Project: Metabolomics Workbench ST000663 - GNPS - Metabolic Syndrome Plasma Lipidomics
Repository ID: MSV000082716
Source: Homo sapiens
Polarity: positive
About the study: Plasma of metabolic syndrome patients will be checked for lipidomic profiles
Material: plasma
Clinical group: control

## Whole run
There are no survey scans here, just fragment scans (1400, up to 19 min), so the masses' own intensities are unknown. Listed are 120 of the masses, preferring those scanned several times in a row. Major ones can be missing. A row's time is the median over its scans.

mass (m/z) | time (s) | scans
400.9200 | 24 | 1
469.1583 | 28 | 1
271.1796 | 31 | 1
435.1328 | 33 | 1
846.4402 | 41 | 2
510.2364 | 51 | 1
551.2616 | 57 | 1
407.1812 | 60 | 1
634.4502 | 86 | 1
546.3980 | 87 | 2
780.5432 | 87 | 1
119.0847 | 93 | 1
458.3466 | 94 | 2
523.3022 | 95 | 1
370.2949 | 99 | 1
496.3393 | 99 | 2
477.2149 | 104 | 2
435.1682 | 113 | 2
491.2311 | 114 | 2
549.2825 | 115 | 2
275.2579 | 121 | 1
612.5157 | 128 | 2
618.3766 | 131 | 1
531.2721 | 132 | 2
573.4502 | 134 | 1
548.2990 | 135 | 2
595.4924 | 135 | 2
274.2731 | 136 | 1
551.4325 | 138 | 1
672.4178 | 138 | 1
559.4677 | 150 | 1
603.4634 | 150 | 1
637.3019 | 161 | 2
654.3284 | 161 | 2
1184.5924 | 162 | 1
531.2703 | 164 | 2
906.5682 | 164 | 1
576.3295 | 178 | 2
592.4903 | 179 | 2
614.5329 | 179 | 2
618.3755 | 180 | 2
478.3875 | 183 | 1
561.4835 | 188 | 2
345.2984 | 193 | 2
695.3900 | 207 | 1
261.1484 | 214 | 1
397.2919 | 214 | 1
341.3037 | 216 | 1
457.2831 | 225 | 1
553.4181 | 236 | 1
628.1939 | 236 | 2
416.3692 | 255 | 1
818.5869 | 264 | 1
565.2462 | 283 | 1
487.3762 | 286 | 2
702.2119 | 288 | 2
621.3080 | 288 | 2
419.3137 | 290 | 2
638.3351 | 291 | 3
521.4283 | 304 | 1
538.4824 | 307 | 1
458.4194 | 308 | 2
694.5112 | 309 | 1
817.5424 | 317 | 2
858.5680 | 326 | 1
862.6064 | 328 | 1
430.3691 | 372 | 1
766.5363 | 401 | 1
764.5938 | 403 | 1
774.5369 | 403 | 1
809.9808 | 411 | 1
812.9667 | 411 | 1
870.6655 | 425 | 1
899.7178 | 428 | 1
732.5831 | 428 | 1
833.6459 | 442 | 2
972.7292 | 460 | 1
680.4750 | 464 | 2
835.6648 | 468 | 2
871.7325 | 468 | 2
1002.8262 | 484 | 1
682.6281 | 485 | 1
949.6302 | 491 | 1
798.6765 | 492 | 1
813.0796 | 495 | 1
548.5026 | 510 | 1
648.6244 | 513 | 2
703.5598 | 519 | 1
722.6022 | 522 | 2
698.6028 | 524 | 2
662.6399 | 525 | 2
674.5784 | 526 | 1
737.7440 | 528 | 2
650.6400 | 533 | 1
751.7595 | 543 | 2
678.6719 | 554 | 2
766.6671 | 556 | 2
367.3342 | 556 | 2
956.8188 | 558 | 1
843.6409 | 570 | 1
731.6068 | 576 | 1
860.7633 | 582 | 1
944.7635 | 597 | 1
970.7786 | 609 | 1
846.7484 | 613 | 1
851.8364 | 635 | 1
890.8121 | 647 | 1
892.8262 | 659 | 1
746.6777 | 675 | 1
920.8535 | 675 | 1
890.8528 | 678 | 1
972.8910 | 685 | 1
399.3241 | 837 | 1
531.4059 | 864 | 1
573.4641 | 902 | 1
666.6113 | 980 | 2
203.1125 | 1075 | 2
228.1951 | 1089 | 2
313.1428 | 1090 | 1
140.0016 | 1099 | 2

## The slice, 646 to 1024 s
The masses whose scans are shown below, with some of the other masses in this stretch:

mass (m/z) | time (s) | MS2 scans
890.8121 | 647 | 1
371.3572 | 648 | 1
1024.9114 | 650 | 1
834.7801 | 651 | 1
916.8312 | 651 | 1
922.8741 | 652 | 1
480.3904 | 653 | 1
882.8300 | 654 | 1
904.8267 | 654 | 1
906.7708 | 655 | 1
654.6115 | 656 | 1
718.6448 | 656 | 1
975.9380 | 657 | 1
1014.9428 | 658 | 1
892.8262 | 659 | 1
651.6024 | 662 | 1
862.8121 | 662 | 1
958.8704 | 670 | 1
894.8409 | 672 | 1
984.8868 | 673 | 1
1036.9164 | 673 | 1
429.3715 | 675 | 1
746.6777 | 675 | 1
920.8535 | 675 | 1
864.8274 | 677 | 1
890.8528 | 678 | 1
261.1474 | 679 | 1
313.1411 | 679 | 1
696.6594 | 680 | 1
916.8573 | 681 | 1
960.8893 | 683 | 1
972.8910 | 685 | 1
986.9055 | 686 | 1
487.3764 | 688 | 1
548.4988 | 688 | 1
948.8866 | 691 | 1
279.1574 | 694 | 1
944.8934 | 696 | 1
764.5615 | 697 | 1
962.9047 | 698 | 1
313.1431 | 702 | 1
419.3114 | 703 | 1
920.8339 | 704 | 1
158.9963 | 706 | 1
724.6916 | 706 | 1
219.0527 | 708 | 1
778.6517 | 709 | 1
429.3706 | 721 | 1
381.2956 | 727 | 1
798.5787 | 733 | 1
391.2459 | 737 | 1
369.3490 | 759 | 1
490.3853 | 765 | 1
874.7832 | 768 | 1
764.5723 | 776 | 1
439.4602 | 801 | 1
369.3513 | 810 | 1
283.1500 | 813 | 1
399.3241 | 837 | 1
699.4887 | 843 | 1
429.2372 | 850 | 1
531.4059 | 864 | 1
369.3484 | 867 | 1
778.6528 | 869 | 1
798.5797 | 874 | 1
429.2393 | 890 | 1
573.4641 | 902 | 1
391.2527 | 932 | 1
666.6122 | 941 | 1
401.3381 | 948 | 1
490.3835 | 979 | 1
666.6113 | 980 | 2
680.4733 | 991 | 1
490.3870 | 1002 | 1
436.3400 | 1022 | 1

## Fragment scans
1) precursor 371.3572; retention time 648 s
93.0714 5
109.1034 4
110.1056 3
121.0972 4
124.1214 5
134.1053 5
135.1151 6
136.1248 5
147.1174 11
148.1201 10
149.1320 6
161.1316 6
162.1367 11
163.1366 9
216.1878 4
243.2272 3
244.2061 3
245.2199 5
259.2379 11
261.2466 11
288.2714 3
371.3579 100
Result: By mass alone: 149.1320 C11H17+, 147.1174 C11H15+.

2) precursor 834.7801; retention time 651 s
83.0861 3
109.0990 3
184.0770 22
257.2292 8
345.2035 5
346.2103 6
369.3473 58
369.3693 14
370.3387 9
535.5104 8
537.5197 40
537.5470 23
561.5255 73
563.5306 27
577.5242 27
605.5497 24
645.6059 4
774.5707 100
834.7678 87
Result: Composition C53H104NO5+; not identified further. This scan alone may not settle the call.

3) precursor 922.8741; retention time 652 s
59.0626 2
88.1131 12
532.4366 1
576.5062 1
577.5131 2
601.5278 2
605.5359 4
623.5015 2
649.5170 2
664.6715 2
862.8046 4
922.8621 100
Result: Tentative composition C58H116NO6+.

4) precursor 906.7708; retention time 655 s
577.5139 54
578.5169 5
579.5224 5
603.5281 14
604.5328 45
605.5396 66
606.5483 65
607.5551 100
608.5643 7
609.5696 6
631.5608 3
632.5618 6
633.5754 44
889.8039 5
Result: Tentative composition C53H105NNaO8+. Another ion of the same compound would help confirm this.
Peaks: 633.5754 C39H78NaO4+; 632.5618 C38H75NNaO4+; 608.5643 C38H74NO4+; 606.5483 C38H72NO4+; 605.5396 C35H73O7+; 603.5281 C37H72NaO4+; 577.5139 C35H70NaO4+

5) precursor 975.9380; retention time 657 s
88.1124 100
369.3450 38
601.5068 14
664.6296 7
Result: Tentative composition C62H123N2O5+.
Peaks: 369.3450 C22H45N2O2+; 88.1124 C5H14N+
Ranked candidates for C62H119NO5 [M+NH4]+: CCCCCCCCC=CCCCCCCCC(=O)OCCCCCCCCCCCCCCCCCCCCCCCCCC(=O)NC(CO)C(O)C=CCCCCCCCCCCCCC, p=0.34; something else, p=0.66

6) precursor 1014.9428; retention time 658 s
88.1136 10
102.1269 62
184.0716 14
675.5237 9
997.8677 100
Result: Tentative composition C65H124NO6+. This scan alone may not settle the call.

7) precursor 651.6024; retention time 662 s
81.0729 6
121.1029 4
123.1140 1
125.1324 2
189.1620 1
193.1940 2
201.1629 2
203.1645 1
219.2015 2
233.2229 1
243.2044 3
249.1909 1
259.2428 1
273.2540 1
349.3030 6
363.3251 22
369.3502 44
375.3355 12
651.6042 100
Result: Probably CE 18:1, C45H78O2, as [M+H]+. This scan alone may not settle the call.
Peaks: 651.6042 C45H79O2+ precursor; 369.3502 C27H45+; 363.3251 C24H43O2+; 201.1629 C15H21+

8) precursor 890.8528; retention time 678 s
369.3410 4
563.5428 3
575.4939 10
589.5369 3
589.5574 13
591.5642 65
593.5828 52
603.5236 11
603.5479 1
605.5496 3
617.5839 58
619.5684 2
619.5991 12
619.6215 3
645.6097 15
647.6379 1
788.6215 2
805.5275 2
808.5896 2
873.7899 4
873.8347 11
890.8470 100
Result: Composition C57H112NO5+; not identified further. Likely class: Glycerolipids.
Peaks: 890.8470 C57H112NO5+ precursor; 645.6097 C42H79NO3+•; 619.5991 C41H79O3+; 617.5839 C41H77O3+; 605.5496 C39H73O4+; 593.5828 C39H77O3+; 589.5574 C39H73O3+; 563.5428 C37H71O3+

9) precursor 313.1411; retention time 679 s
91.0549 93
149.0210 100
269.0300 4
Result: [M+H]+ of C19H20O4; a weak lead is Benzyl butyl phthalate, CCCCOC(=O)c1ccccc1C(=O)OCc1ccccc1 or something close to it.

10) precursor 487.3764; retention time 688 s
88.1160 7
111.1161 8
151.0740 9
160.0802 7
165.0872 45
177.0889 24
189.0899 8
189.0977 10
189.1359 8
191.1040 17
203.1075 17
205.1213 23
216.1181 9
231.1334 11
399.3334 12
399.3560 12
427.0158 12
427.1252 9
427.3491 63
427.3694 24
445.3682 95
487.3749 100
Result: Mass differences fit C2H2O to 445.3682. By mass alone: 111.1161 C8H15+.

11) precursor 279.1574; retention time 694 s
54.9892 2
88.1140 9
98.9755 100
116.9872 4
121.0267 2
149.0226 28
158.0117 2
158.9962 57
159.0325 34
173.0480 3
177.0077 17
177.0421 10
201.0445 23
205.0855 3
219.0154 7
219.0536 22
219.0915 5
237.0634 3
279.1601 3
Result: Likely calcium adduct ion: CaC10H27N2O4+.

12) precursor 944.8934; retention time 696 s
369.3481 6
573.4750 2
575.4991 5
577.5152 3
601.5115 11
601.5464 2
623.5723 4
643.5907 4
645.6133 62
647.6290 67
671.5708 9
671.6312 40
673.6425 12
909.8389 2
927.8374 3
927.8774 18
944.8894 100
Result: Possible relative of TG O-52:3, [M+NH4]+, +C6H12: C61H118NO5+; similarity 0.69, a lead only.

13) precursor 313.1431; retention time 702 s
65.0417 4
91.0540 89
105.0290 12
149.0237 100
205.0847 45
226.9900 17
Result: Candidate ion formulas, none certain: C19H21O4+, score 0.42. By mass alone: 91.0540 C7H7+. Commonly read as 91.0540 (benzyl or tropylium), though other structures fit.

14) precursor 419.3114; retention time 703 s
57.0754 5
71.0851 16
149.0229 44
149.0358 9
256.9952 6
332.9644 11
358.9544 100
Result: Tentative composition C26H43O4+. This scan alone may not settle the call.

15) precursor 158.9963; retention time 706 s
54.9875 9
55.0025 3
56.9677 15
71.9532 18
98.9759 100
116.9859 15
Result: Likely inorganic or metal-containing ion.

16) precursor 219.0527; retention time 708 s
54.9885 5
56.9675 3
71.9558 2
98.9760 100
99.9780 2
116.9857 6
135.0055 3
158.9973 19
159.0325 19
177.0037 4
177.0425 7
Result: Likely metal adduct ion.

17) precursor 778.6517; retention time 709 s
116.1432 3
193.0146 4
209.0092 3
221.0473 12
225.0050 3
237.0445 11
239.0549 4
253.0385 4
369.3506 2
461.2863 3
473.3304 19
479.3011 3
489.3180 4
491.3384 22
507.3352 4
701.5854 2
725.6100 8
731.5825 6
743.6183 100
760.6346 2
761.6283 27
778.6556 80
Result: Mass differences fit NH3 to 761.6283, H2O + NH3 to 743.6183.

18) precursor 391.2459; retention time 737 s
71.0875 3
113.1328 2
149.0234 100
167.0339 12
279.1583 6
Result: Candidate ion formulas, none certain: C23H35O5+, score 0.75. If right, neutral C23H34O5, [M+H]+. If C23H35O5+: peaks explained: 279.1583 C16H23O4+, 167.0339 C8H7O4+, 149.0234 C8H5O3+.

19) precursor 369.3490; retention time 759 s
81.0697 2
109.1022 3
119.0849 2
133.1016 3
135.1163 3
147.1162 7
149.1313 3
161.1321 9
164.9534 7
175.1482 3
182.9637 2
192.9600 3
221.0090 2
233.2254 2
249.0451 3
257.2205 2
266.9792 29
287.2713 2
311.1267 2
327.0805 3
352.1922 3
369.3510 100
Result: Composition C27H45+; not identified further. This scan alone may not settle the call.

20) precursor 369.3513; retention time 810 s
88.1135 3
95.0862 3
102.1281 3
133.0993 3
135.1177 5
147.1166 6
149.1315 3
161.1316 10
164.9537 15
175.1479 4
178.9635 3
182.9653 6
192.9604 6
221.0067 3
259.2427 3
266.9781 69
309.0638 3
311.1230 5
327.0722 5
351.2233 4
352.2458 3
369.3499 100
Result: By mass alone: 147.1166 C11H15+, 135.1177 C10H15+.

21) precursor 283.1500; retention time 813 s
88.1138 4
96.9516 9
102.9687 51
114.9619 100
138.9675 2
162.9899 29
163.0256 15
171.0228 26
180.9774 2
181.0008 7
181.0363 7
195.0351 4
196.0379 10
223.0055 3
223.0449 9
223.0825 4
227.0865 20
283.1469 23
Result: Likely formula C12H27O3PS ([M+H]+, ion C12H28O3PS+).
Peaks: 283.1469 C12H28O3PS+ precursor; 227.0865 C8H20O3PS+ (C4H8 lost); 171.0228 C4H12O3PS+; 114.9619 H4O3PS+

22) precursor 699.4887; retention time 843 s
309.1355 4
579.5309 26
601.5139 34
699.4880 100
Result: A weak lead: PA 34:0, C37H73O8P, [M+Na]+.
Peaks: 699.4880 C37H73NaO8P+ precursor; 601.5139 C37H70NaO4+ (H3PO4 lost); 579.5309 C35H72NaO4+

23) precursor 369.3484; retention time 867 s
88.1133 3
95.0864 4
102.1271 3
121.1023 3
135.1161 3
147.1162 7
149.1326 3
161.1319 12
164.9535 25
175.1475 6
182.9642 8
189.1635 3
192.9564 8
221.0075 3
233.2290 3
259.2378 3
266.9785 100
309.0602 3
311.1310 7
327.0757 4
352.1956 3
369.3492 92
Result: Tentative composition C27H45+. This spectrum alone may not be enough to confirm it.

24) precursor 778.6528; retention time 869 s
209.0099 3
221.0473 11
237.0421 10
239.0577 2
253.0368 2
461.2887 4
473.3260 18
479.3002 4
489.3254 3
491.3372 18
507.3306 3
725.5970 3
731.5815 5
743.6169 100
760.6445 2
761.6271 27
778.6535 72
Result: Mass differences fit NH3 to 761.6271, H2O + NH3 to 743.6169.

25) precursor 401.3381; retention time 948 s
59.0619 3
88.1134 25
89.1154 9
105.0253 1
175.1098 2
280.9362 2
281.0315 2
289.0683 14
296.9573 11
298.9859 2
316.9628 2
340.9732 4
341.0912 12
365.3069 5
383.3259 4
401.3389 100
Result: Tentative composition C27H45O2+. This spectrum alone may not be enough to confirm it.

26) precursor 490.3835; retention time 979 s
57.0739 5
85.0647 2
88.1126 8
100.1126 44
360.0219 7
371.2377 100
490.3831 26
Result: By mass alone: 100.1126 C6H14N+, 88.1126 C5H14N+.

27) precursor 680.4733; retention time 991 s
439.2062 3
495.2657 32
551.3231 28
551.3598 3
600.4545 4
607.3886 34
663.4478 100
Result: Candidate ion formulas, none certain: C35H70NO9S+, score 0.16. Mass differences fit NH3 to 663.4478.

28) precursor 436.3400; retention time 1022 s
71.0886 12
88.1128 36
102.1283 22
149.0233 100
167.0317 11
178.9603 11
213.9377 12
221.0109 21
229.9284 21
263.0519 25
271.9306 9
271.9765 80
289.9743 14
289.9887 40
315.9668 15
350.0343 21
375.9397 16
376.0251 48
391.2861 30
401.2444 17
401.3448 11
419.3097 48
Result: Tentative composition C26H46NO4+. This spectrum alone may not be enough to confirm it.

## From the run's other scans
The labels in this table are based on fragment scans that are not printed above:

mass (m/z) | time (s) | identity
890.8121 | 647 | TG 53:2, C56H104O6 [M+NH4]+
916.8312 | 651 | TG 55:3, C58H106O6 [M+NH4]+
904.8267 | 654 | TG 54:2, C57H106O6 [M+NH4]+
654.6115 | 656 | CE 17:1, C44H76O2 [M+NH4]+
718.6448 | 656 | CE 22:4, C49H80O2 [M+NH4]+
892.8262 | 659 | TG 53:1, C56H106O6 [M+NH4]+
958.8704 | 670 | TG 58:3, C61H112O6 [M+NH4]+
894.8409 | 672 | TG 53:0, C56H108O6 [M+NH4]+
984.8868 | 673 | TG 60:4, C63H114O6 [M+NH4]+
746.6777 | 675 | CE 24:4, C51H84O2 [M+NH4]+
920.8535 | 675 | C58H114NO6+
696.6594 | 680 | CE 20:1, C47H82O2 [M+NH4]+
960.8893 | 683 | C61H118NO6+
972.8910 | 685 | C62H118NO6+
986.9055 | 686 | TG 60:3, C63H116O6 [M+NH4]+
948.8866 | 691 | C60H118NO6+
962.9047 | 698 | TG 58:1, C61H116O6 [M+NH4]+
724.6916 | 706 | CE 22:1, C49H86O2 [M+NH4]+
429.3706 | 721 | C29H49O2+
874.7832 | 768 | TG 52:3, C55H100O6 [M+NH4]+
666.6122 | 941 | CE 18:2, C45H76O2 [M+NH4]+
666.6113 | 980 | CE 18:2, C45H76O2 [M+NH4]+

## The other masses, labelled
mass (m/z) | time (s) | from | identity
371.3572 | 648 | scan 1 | unknown
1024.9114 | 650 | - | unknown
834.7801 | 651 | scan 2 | probably C53H104NO5+
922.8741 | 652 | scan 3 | tentatively C58H116NO6+
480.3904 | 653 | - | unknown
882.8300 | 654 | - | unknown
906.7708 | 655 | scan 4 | tentatively C53H105NNaO8+
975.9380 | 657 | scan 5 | tentatively C62H123N2O5+
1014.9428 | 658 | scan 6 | tentatively C65H124NO6+
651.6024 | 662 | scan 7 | likely CE 18:1, C45H78O2 [M+H]+
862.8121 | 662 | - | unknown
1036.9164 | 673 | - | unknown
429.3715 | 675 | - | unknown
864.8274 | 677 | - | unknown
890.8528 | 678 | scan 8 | C57H112NO5+
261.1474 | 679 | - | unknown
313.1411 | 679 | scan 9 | tentatively Benzyl butyl phthalate or an isomer, C19H20O4 [M+H]+, usually a lab contaminant
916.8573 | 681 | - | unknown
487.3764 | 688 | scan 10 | unknown
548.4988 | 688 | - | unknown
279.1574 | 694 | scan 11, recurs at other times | probably a calcium adduct ion (perhaps background, or a peak's tail)
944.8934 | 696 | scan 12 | unknown
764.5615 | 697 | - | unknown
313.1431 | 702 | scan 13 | unknown
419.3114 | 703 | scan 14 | tentatively C26H43O4+
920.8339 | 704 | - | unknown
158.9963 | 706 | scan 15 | probably an inorganic or metal-containing ion
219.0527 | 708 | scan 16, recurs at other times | probably a metal adduct ion (perhaps background, or a peak's tail)
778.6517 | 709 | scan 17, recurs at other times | unknown (perhaps background, or a peak's tail)
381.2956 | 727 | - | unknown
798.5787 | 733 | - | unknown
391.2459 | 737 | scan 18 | unknown
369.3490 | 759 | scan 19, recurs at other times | probably C27H45+ (perhaps background, or a peak's tail)
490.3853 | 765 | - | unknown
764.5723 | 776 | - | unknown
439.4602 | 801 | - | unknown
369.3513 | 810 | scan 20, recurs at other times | unknown (perhaps background, or a peak's tail)
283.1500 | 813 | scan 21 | probably C12H27O3PS [M+H]+
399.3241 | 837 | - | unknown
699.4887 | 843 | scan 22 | tentatively PA 34:0, C37H73O8P [M+Na]+
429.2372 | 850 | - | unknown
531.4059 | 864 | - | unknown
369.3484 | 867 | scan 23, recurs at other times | tentatively C27H45+ (perhaps background, or a peak's tail)
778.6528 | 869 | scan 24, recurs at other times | unknown (perhaps background, or a peak's tail)
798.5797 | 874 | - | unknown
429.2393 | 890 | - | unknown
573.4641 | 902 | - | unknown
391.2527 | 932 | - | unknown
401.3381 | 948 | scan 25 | tentatively C27H45O2+
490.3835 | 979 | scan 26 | unknown
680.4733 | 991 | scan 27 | unknown
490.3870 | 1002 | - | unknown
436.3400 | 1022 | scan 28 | tentatively C26H46NO4+